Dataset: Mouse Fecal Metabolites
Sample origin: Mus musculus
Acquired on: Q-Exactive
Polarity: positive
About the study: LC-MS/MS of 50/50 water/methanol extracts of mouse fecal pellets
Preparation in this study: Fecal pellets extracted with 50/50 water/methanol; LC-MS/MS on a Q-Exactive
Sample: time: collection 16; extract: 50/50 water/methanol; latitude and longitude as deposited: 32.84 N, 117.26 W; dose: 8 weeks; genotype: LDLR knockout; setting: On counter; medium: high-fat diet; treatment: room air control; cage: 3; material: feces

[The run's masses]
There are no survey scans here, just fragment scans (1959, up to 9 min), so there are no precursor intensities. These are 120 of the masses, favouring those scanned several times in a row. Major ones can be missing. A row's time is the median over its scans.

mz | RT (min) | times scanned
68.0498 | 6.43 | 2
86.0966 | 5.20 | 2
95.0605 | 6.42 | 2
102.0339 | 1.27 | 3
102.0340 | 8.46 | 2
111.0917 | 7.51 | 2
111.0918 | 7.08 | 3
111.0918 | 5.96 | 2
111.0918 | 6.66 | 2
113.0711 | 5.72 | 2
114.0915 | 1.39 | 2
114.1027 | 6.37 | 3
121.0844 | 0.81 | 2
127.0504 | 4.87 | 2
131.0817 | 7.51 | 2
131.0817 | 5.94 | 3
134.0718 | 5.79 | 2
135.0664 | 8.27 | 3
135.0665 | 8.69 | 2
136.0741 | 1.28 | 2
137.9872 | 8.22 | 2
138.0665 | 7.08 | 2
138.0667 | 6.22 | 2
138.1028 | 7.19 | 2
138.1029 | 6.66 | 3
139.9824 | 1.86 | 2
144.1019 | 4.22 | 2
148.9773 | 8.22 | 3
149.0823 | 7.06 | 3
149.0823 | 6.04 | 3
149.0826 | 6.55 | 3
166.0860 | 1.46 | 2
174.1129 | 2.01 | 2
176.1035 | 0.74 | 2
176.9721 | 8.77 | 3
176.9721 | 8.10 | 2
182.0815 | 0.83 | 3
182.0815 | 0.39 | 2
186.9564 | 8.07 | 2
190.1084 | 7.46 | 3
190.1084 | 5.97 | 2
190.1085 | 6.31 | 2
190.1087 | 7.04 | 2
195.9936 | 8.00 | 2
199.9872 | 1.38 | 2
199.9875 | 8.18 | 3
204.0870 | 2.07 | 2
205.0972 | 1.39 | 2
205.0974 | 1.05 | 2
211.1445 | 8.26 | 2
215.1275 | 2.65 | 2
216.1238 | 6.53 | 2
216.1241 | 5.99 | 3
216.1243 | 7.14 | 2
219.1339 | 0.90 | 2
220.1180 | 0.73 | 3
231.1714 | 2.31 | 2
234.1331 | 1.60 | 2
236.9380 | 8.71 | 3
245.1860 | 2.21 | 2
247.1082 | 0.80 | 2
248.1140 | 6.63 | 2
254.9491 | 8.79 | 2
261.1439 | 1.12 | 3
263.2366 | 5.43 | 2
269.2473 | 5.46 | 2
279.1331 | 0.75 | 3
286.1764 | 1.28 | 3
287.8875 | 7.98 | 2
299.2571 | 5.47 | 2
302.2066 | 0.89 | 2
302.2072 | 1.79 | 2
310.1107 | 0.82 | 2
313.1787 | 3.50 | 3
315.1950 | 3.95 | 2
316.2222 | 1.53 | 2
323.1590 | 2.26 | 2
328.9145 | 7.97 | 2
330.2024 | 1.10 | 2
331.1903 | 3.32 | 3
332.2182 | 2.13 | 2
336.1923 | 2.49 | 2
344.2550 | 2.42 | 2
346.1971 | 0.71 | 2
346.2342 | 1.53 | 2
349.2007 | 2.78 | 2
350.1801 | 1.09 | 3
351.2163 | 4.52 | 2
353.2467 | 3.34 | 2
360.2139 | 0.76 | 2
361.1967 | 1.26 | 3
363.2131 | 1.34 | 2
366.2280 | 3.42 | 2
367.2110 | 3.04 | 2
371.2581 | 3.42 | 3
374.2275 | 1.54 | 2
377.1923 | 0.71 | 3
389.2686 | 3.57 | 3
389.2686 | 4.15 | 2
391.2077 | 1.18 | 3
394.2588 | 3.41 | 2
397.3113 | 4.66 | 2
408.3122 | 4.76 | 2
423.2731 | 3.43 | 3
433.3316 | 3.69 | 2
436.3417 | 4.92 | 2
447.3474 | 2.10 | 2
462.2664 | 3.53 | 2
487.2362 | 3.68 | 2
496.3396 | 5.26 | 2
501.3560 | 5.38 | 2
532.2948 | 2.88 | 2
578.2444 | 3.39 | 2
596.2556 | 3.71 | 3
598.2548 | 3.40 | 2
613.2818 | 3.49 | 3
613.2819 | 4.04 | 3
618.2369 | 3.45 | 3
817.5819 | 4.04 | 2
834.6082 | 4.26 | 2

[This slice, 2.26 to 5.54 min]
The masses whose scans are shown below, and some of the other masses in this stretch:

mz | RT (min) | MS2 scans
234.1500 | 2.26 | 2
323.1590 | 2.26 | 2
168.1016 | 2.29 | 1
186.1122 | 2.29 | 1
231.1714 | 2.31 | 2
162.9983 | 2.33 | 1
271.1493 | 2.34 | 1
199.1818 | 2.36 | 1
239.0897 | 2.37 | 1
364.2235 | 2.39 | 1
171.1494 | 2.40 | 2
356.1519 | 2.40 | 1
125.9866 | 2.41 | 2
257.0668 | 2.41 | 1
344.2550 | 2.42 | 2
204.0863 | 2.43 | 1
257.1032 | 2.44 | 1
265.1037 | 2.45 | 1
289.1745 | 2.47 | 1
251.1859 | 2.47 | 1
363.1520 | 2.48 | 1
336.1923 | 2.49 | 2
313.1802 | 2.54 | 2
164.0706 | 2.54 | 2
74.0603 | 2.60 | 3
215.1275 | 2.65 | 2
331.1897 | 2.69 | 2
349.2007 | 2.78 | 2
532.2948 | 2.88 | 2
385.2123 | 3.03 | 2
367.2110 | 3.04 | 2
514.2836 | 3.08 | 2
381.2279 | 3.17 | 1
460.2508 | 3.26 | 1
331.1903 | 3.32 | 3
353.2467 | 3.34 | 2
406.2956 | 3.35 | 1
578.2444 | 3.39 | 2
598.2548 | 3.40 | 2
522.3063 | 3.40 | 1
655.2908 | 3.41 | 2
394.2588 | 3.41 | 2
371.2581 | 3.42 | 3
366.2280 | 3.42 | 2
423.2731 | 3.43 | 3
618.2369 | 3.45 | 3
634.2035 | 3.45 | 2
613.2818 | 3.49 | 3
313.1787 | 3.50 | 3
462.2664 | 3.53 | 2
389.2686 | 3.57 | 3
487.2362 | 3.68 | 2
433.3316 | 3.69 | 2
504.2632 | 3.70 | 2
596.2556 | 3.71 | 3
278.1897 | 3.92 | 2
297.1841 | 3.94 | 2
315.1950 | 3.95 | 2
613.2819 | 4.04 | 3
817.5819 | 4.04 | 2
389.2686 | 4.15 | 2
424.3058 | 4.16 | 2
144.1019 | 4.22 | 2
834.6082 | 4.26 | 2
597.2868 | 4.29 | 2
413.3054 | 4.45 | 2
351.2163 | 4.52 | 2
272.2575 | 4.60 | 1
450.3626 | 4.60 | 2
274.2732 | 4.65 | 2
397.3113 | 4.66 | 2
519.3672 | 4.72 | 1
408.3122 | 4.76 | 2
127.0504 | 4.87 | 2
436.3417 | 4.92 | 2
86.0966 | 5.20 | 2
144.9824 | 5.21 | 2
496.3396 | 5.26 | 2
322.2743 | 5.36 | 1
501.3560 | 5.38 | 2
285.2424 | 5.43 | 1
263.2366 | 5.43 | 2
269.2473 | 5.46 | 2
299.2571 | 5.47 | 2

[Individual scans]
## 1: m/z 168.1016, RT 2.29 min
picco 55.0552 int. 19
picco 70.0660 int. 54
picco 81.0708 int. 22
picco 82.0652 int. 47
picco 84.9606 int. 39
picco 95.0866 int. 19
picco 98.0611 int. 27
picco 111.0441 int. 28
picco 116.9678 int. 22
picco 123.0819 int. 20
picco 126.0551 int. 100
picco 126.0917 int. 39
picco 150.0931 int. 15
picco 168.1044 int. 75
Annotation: Formula candidates: C9H14NO2+ 0.90. Top candidate: [M+H]+ of C9H13NO2. Assuming C9H14NO2+: fragments: 126.0917 C7H12NO+, 126.0551 C6H8NO2+, 111.0441 C6H7O2+, 98.0611 C5H8NO+, 95.0866 C7H11+, 82.0652 C5H8N+, 81.0708 C6H9+, 70.0660 C4H8N+, 55.0552 C4H7+. Losses from the precursor: C2H2O to 126.0917, C3H6 to 126.0551.

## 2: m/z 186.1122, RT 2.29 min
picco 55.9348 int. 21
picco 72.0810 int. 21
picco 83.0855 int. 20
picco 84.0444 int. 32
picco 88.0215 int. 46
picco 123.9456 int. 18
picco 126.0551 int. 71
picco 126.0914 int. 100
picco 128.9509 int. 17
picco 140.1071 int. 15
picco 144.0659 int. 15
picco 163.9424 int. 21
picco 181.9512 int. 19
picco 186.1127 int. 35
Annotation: C9H16NO3+; most likely C9H15NO3 as [M+H]+. No structure assigned. (p = 0.81).
Assigned peaks:
  72.0810: C4H10N+
  83.0855: C6H11+
  84.0444: C4H6NO+
  126.0551: C6H8NO2+ (C3H8O lost)
  126.0914: C7H12NO+ (C2H4O2 lost)
  140.1071: C8H14NO+ (CH2O2 lost)
  144.0659: C6H10NO3+ (C3H6 lost)
  186.1127: precursor

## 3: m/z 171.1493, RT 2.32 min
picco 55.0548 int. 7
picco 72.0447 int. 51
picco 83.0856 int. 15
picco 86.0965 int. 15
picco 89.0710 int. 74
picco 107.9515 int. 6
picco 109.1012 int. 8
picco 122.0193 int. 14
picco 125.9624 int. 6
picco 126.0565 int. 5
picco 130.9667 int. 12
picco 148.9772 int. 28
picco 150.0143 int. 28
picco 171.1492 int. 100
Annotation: [M+H]+ of C9H18N2O; best candidate, uncertain: 3-Cyclohexyl-1,1-dimethylurea, CN(C)C(=O)NC1CCCCC1. (p = 0.61).
Ranked candidates for C9H18N2O [M+H]+:
  3-Cyclohexyl-1,1-dimethylurea, CN(C)C(=O)NC1CCCCC1: 0.61
  other: 0.39
Assigned peaks:
  55.0548: C4H7+
  72.0447: C3H6NO+ (C6H13N lost)
  83.0856: C6H11+ (C3H8N2O lost)
  86.0965: C5H12N+ (C4H7NO lost)
  89.0710: C3H9N2O+ (C6H10 lost)
  109.1012: C8H13+ (CH6N2O lost)
  171.1492: precursor

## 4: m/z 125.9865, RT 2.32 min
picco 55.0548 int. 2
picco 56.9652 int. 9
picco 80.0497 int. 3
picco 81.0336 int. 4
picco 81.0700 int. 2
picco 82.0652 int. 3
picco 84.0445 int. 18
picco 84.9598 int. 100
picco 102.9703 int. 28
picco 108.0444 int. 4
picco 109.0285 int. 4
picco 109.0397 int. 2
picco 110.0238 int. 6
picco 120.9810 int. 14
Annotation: Probably not a sample metabolite as such: calcium adduct ion, CaC3H4NO2+. (p = 0.65)

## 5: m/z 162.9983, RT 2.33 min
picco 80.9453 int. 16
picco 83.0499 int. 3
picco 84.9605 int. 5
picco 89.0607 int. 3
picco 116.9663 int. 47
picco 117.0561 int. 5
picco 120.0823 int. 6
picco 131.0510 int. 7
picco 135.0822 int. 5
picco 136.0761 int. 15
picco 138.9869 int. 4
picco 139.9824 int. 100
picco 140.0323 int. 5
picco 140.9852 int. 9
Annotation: Likely inorganic or metal-containing ion. (p = 0.80)

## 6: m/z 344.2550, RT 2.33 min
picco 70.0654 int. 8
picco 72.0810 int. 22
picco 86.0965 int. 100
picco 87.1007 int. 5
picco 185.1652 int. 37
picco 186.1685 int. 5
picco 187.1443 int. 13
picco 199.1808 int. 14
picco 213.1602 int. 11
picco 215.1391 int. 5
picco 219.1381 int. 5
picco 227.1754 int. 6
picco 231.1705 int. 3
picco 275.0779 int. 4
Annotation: C17H34N3O4+; most likely C17H33N3O4 as [M+H]+. No structure assigned. (p = 0.96). Class: Polypeptides.
Ranked candidates for C17H33N3O4 [M+H]+:
  Val-Ile-Ile, CCC(C)C(NC(=O)C(NC(=O)C(N)C(C)C)C(C)CC)C(=O)O: 0.06
  Val-Ile-Leu, CCC(C)C(NC(=O)C(N)C(C)C)C(=O)NC(CC(C)C)C(=O)O: 0.04
  Val-Leu-Ile, CCC(C)C(NC(=O)C(CC(C)C)NC(=O)C(N)C(C)C)C(=O)O: 0.03
  other: 0.87
Assigned peaks:
  70.0654: C4H8N+
  72.0810: C4H10N+
  86.0965: C5H12N+
  185.1652: C10H21N2O+
  187.1443: C9H19N2O2+
  199.1808: C11H23N2O+
  213.1602: C11H21N2O2+
  215.1391: C10H19N2O3+
  219.1381: C14H19O2+
  227.1754: C12H23N2O2+

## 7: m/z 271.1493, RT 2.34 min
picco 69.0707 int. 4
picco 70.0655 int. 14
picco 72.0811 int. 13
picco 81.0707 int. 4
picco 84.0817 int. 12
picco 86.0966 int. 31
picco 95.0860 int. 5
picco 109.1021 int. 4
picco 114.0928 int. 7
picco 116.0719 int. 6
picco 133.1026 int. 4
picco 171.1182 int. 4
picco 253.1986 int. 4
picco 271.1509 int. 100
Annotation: Small ions: 109.1021 C8H13+, 95.0860 C7H11+, 86.0966 C5H12N+, 84.0817 C5H10N+, 81.0707 C6H9+, 72.0811 C4H10N+, 70.0655 C4H8N+, 69.0707 C5H9+.

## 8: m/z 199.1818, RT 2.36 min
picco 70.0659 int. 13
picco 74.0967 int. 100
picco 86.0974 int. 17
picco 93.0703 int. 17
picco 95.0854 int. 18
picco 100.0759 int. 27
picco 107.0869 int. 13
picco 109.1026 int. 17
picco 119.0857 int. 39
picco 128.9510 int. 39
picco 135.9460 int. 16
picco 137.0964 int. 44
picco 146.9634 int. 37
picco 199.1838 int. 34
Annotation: Composition C11H23N2O+; not identified further. This scan alone may not settle the call.

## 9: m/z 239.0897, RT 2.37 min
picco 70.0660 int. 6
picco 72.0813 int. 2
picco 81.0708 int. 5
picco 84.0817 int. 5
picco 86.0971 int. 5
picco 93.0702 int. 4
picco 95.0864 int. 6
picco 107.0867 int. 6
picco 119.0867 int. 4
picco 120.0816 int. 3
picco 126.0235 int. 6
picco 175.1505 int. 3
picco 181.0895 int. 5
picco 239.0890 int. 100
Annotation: Small ions: 120.0816 C8H10N+, 107.0867 C8H11+, 95.0864 C7H11+, 93.0702 C7H9+, 86.0971 C5H12N+, 84.0817 C5H10N+, 81.0708 C6H9+, 72.0813 C4H10N+, 70.0660 C4H8N+.

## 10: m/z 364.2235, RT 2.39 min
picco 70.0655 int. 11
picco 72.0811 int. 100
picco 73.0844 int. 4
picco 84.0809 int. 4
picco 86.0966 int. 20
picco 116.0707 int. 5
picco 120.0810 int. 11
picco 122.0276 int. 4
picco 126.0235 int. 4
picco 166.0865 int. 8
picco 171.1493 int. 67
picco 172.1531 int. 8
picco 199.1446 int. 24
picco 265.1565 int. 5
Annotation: Likely Val-Val-Phe, CC(C)C(N)C(=O)NC(C(=O)NC(Cc1ccccc1)C(=O)O)C(C)C or a close isomer (C19H29N3O4, [M+H]+). (p = 0.74).
Assigned peaks:
  70.0655: C4H8N+
  72.0811: C4H10N+
  86.0966: C5H12N+
  116.0707: C5H10NO2+
  120.0810: C8H10N+
  166.0865: C9H12NO2+
  171.1493: C9H19N2O+
  199.1446: C10H19N2O2+
  265.1565: C14H21N2O3+ (C5H9NO lost)

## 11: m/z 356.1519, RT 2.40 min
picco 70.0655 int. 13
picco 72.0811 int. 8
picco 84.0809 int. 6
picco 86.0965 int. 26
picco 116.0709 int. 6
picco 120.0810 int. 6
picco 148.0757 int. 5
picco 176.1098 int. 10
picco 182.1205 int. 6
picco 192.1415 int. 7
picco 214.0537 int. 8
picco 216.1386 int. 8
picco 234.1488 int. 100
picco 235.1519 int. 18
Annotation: Formula candidates: C17H26NO5S+ 0.47. Small ions: 120.0810 C8H10N+, 116.0709 C5H10NO2+, 86.0965 C5H12N+, 84.0809 C5H10N+, 72.0811 C4H10N+, 70.0655 C4H8N+.

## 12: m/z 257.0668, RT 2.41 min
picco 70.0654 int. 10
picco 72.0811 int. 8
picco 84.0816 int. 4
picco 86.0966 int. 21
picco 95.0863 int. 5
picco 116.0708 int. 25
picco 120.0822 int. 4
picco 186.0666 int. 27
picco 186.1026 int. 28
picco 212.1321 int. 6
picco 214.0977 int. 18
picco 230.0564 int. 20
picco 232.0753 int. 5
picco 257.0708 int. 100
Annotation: Losses from the precursor: HCN to 230.0564. Small ions: 116.0708 C5H10NO2+, 95.0863 C7H11+, 86.0966 C5H12N+, 70.0654 C4H8N+.

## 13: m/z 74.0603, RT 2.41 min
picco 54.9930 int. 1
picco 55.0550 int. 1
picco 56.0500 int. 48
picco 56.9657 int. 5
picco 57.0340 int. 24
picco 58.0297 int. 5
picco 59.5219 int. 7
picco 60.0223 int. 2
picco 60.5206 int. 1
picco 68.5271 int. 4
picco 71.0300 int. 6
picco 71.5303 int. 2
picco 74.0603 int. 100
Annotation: C3H8NO+; most likely C3H7NO as [M+H]+. No structure assigned. (p = 0.99).
Ranked candidates for C3H7NO [M+H]+:
  Aminoacetone, CC(=O)CN: 0.27
  Propanamide, CCC(N)=O: 0.04
  3-Aminopropanal, NCCC=O: 0.03
  other: 0.66
Assigned peaks:
  56.0500: C3H6N+ (H2O lost)
  57.0340: C3H5O+ (NH3 lost)
  58.0297: C2H4NO+ (CH4 lost)
  74.0603: precursor

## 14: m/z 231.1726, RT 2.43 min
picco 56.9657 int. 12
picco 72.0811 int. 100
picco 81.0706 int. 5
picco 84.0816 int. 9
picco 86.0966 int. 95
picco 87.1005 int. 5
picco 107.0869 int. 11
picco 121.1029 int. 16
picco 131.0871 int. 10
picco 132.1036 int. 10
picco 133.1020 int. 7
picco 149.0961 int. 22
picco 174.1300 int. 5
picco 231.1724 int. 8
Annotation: Small ions: 84.0816 C5H10N+.

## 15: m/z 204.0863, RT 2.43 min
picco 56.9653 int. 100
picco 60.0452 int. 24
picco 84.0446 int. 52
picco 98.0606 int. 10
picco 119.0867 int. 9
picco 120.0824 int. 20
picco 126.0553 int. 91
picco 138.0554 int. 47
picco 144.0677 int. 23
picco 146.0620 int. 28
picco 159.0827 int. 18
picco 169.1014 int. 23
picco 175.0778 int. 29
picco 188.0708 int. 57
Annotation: Composition C8H14NO5+; not identified further. Some main peaks are unassigned, so the spectrum may be mixed.

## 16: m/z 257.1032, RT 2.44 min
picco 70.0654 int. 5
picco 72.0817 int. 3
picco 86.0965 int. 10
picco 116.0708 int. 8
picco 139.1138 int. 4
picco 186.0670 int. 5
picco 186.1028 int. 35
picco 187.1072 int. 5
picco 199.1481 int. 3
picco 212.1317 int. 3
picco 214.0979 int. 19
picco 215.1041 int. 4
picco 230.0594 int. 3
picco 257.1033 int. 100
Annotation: Likely Lumiflavin, Cc1cc2nc3c(O)nc(=O)nc-3n(C)c2cc1C (C13H12N4O2, [M+H]+). (p = 0.77).
Ranked candidates for C13H12N4O2 [M+H]+:
  Lumiflavin, Cc1cc2nc3c(O)nc(=O)nc-3n(C)c2cc1C: 0.77
  other: 0.23
Assigned peaks:
  70.0654: C4H8N+
  186.0670: C10H8N3O+ (C3H5NO lost)
  186.1028: C11H12N3+ (C2HNO2 lost)
  214.0979: C12H12N3O+ (HNCO lost)
  257.1033: precursor

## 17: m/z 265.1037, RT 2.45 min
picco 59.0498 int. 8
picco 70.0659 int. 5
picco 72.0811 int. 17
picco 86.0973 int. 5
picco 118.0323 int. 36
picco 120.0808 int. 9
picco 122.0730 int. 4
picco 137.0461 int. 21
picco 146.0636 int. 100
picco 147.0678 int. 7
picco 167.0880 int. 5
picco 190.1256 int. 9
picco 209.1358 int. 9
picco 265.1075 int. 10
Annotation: Formula candidates: C10H21N2O2S2+ 0.45. Small ions: 72.0811 C4H10N+, 59.0498 C3H7O+.

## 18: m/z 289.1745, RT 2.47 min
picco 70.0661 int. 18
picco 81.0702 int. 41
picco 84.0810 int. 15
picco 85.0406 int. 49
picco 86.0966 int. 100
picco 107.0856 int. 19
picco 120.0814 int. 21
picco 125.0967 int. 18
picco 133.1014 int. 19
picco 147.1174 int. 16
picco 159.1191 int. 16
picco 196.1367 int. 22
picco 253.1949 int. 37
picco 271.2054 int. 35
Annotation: Losses from the precursor: C8H13NO5 to 86.0966. Small ions: 147.1174 C11H15+, 133.1014 C10H13+, 125.0967 C8H13O+, 120.0814 C8H10N+, 107.0856 C8H11+, 86.0966 C5H12N+, 85.0406 C3H5N2O+, 84.0810 C5H10N+, 81.0702 C6H9+, 70.0661 C4H8N+.

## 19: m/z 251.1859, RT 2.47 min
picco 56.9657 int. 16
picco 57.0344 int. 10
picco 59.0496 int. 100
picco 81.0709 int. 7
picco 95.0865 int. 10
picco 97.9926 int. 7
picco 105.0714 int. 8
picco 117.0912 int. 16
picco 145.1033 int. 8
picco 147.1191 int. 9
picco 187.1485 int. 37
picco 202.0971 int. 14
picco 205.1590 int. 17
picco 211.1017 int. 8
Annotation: C12H27O5+; most likely C12H26O5 as [M+H]+. No structure assigned. (p = 0.90). Class: Organooxygen compounds.
Ranked candidates for C12H26O5 [M+H]+:
  Tetrapropylene glycol, CC(O)COC(C)COC(C)COC(C)CO: 0.47
  CC(O)COC(C)COCC(C)OCC(C)O: 0.04
  other: 0.49
Assigned peaks:
  57.0344: C3H5O+
  59.0496: C3H7O+
  81.0709: C6H9+
  95.0865: C7H11+
  117.0912: C6H13O2+

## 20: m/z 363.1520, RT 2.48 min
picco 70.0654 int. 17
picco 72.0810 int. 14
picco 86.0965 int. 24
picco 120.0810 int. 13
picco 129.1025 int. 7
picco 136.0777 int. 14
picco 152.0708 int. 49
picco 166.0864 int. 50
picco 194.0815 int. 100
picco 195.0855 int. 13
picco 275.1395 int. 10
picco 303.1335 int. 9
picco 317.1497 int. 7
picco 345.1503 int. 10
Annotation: C18H23N2O6+; most likely C18H22N2O6 as [M+H]+. No structure assigned. (p = 0.95).
Assigned peaks:
  70.0654: C4H8N+
  72.0810: C4H10N+
  86.0965: C5H12N+
  120.0810: C8H10N+
  129.1025: C6H13N2O+
  152.0708: C8H10NO2+
  166.0864: C9H12NO2+
  194.0815: C10H12NO3+
  275.1395: C15H19N2O3+ (C3H4O3 lost)
  303.1335: C16H19N2O4+ (C2H4O2 lost)
  317.1497: C17H21N2O4+ (CH2O2 lost)

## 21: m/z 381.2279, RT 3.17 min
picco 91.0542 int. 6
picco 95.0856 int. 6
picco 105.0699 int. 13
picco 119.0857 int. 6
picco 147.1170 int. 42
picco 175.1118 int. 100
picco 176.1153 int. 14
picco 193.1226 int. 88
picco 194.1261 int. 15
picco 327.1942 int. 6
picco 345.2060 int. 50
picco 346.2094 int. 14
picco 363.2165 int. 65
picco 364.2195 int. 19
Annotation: Composition C21H33O6+; not identified further. (p = 0.99).
Assigned peaks:
  91.0542: C7H7+
  95.0856: C7H11+
  105.0699: C8H9+
  119.0857: C9H11+
  147.1170: C11H15+
  175.1118: C12H15O+
  193.1226: C12H17O2+
  327.1942: C21H27O3+ (3 H2O lost)
  345.2060: C21H29O4+ (2 H2O lost)
  363.2165: C21H31O5+ (H2O lost)

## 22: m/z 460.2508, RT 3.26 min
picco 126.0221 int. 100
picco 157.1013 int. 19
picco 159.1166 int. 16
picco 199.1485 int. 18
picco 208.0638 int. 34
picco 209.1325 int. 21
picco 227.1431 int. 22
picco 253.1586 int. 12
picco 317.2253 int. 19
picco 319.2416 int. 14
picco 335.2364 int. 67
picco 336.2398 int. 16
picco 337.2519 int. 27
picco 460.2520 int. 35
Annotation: Ion formula probably C26H38NO4S+. (p = 0.53).
Assigned peaks:
  126.0221: C2H8NO3S+
  157.1013: C12H13+
  159.1166: C12H15+
  199.1485: C15H19+
  208.0638: C7H14NO4S+
  209.1325: C16H17+
  227.1431: C16H19O+
  253.1586: C18H21O+
  317.2253: C24H29+
  319.2416: C24H31+
  335.2364: C24H31O+
  337.2519: C24H33O+
  460.2520: precursor

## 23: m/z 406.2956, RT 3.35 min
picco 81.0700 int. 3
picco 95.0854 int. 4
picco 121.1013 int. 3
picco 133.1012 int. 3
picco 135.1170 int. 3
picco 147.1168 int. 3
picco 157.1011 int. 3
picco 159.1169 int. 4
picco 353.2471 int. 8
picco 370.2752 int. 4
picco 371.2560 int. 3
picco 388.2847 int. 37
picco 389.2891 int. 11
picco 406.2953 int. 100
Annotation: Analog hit: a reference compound | COC(=O)CCC(C)C1CCC2C3CC(=O)C4CC(O)CCC4(C)C3CCC12C | [M+H]+ | delta +0.9952 | +N -CH. Formula C24H39NO4, [M+H]+. Treat the relationship as a lead only.
Assigned peaks:
  81.0700: C6H9+
  95.0854: C7H11+
  121.1013: C9H13+
  133.1012: C10H13+
  135.1170: C10H15+
  147.1168: C11H15+
  157.1011: C12H13+
  159.1169: C12H15+
  370.2752: C24H36NO2+ (2 H2O lost)
  388.2847: C24H38NO3+ (H2O lost)
  406.2953: precursor

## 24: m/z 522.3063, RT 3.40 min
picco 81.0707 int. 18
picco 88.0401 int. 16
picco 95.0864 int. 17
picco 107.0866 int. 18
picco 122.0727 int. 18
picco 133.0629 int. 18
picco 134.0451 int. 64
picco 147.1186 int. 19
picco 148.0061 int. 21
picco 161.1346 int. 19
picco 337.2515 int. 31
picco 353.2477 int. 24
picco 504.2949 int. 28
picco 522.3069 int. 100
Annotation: Composition C28H44NO8+; not identified further. (p = 0.97).
Assigned peaks:
  81.0707: C6H9+
  88.0401: C3H6NO2+
  95.0864: C7H11+
  107.0866: C8H11+
  122.0727: C8H10O+•
  134.0451: C4H8NO4+
  337.2515: C24H33O+
  353.2477: C24H33O2+
  504.2949: C28H42NO7+ (H2O lost)
  522.3069: precursor

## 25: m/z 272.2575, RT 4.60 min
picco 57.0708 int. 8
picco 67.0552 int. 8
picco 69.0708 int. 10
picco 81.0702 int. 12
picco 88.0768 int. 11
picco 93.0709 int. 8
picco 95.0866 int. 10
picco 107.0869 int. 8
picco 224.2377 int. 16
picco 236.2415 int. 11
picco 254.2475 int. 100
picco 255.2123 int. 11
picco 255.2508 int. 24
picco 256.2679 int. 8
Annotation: C16H34NO2+; most likely C16H33NO2 as [M+H]+. No structure assigned. (p = 0.92).
Assigned peaks:
  57.0708: C4H9+
  67.0552: C5H7+
  69.0708: C5H9+
  81.0702: C6H9+
  88.0768: C4H10NO+
  93.0709: C7H9+
  95.0866: C7H11+
  224.2377: C15H30N+ (CH4O2 lost)
  254.2475: C16H32NO+ (H2O lost)

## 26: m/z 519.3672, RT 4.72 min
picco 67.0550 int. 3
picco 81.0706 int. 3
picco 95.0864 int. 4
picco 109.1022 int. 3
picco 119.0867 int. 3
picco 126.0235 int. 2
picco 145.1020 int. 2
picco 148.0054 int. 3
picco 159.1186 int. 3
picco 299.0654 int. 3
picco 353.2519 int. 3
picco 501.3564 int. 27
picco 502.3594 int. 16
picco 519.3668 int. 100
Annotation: C29H52NaO6+; most likely C29H52O6 as [M+Na]+. No structure assigned. (p = 0.94).
Ranked candidates for C29H52O6 [M+Na]+:
  CCC(CCC(C)C1C(O)C(O)C2C1(C)CCC1C3(C)CCC(O)CC3C(O)CC12O)C(C)CO: 0.18
  other: 0.82
Assigned peaks:
  67.0550: C5H7+
  81.0706: C6H9+
  95.0864: C7H11+
  109.1022: C8H13+
  119.0867: C9H11+
  145.1020: C11H13+
  501.3564: C29H50NaO5+ (H2O lost)
  519.3668: precursor

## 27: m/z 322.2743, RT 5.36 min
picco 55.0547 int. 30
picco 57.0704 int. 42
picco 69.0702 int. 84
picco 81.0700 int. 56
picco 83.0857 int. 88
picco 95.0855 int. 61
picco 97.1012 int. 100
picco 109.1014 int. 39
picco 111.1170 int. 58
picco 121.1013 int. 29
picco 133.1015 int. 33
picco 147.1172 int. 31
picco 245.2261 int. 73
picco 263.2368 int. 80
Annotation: Composition C20H36NO2+; not identified further. (p = 0.97).
Assigned peaks:
  55.0547: C4H7+
  57.0704: C4H9+
  69.0702: C5H9+
  81.0700: C6H9+
  83.0857: C6H11+
  95.0855: C7H11+
  97.1012: C7H13+
  109.1014: C8H13+
  111.1170: C8H15+
  121.1013: C9H13+
  133.1015: C10H13+
  147.1172: C11H15+
  245.2261: C18H29+ (C2H7NO2 lost)
  263.2368: C18H31O+ (C2H5NO lost)

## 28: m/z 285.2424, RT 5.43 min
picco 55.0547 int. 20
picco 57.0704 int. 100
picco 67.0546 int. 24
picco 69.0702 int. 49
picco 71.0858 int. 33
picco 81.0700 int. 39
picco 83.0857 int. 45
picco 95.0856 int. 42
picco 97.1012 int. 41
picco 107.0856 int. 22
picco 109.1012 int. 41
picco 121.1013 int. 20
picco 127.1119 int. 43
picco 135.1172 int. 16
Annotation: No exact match. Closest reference: 3-hydroxystearic acid, CCCCCCCCCCCCCCCC(O)CC(=O)O ([M+H-H2O]+ 283.2632), shifted by +1.9793 (+O -CH2). That gives C17H33O3+. Treat the relationship as a lead only.
Assigned peaks:
  55.0547: C4H7+
  57.0704: C4H9+
  67.0546: C5H7+
  69.0702: C5H9+
  71.0858: C5H11+
  81.0700: C6H9+
  83.0857: C6H11+
  95.0856: C7H11+
  97.1012: C7H13+
  107.0856: C8H11+
  109.1012: C8H13+
  121.1013: C9H13+
  127.1119: C8H15O+
  135.1172: C10H15+

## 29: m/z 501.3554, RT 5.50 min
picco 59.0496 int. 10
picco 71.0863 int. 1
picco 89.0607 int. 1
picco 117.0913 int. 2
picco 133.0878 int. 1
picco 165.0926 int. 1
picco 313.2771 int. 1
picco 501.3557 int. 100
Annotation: C29H50NaO5+; most likely C29H50O5 as [M+Na]+. No structure assigned. This ion alone may not settle the call. (p = 0.92).
Assigned peaks:
  59.0496: C3H7O+
  71.0863: C5H11+
  117.0913: C6H13O2+
  501.3557: precursor

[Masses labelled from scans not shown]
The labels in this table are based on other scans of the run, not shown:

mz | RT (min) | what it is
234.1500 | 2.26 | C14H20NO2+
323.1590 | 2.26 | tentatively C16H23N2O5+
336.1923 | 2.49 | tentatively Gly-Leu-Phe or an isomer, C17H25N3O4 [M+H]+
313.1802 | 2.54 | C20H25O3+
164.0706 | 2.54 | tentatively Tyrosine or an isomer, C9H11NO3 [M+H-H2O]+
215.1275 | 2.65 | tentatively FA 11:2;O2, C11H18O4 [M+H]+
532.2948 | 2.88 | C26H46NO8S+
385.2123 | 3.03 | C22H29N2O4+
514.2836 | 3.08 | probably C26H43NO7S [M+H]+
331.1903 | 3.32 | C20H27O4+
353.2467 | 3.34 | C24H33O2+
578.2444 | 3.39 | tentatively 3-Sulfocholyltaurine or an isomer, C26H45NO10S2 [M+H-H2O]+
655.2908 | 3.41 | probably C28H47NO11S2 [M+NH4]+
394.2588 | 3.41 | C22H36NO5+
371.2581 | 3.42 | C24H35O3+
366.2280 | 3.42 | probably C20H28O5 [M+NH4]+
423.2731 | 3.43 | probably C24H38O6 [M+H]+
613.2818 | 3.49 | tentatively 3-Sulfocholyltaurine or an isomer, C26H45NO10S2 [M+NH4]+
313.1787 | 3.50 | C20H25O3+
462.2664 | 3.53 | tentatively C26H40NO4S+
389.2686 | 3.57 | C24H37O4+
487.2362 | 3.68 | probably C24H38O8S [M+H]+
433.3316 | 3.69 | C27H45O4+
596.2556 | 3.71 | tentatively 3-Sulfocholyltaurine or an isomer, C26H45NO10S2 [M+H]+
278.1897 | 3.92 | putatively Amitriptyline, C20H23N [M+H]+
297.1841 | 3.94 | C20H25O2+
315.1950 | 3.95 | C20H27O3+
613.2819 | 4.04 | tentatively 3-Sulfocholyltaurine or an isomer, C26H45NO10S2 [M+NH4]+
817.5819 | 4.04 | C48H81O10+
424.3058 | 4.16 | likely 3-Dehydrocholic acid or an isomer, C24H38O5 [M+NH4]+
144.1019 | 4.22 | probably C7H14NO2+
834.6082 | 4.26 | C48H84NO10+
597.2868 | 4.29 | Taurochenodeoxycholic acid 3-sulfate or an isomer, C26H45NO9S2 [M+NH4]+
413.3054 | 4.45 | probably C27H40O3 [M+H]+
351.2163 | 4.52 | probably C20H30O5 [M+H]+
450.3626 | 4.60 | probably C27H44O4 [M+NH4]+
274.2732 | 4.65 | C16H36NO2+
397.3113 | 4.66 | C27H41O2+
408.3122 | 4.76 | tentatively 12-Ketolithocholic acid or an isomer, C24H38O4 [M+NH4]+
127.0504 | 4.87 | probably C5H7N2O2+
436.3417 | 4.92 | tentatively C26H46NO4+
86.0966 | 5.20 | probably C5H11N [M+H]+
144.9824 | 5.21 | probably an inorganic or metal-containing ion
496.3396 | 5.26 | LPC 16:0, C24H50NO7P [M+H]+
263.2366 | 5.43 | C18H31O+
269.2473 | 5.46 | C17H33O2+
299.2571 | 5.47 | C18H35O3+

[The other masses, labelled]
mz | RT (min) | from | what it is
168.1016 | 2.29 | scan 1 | unassigned
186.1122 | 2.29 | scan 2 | probably C9H15NO3 [M+H]+
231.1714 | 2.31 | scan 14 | unassigned
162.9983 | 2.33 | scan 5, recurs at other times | probably an inorganic or metal-containing ion (perhaps background, or a peak's tail)
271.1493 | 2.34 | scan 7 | unassigned
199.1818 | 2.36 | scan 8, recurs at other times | probably C11H23N2O+ (perhaps background, or a peak's tail)
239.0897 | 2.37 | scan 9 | unassigned
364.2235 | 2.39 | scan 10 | likely Val-Val-Phe or an isomer, C19H29N3O4 [M+H]+
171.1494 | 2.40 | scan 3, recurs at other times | tentatively 3-Cyclohexyl-1,1-dimethylurea, C9H18N2O [M+H]+ (perhaps background, or a peak's tail)
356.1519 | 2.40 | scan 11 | unassigned
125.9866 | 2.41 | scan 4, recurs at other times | probably a calcium adduct ion (perhaps background, or a peak's tail)
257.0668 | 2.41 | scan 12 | unassigned
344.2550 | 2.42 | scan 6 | probably C17H33N3O4 [M+H]+
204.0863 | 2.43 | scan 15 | probably C8H14NO5+ (the spectrum may be mixed)
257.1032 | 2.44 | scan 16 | likely Lumiflavin, C13H12N4O2 [M+H]+
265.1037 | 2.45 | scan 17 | unassigned
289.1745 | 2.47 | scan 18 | unassigned
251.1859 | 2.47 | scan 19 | probably C12H26O5 [M+H]+
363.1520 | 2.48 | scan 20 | probably C18H22N2O6 [M+H]+
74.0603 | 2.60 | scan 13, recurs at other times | probably C3H7NO [M+H]+ (perhaps background, or a peak's tail)
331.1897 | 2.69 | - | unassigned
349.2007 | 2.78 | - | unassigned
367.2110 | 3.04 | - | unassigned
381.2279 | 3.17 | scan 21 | C21H33O6+
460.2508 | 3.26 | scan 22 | tentatively C26H38NO4S+
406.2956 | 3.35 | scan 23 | probably C24H39NO4 [M+H]+
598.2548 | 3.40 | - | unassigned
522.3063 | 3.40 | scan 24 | C28H44NO8+
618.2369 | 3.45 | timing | probably [M+Na]+ of the molecule that gives 613.2818 (tentatively 3-Sulfocholyltaurine or an isomer)
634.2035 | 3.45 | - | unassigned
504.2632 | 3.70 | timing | probably [M+NH4]+ of the molecule that gives 487.2362 (C24H38O8S)
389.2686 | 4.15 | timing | probably [M+H-H2O]+ of the molecule that gives 424.3058 (likely 3-Dehydrocholic acid or an isomer)
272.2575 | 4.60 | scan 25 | probably C16H33NO2 [M+H]+
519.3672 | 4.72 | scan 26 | probably C29H52O6 [M+Na]+
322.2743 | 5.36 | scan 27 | C20H36NO2+
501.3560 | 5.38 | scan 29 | probably C29H50O5 [M+Na]+
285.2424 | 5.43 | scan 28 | C17H33O3+

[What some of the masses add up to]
- At 3.49 min, 2 masses probably come from one molecule, tentatively 3-Sulfocholyltaurine or an isomer (C26H45NO10S2): 613.2818 [M+NH4]+ and 618.2369 [M+Na]+.
- At 3.68 min, 2 masses probably come from one molecule, C24H38O8S: 487.2362 [M+H]+ and 504.2632 [M+NH4]+.
- At 4.16 min, 2 masses probably come from one molecule, likely 3-Dehydrocholic acid or an isomer (C24H38O5): 424.3058 [M+NH4]+ and 389.2686 [M+H-H2O]+.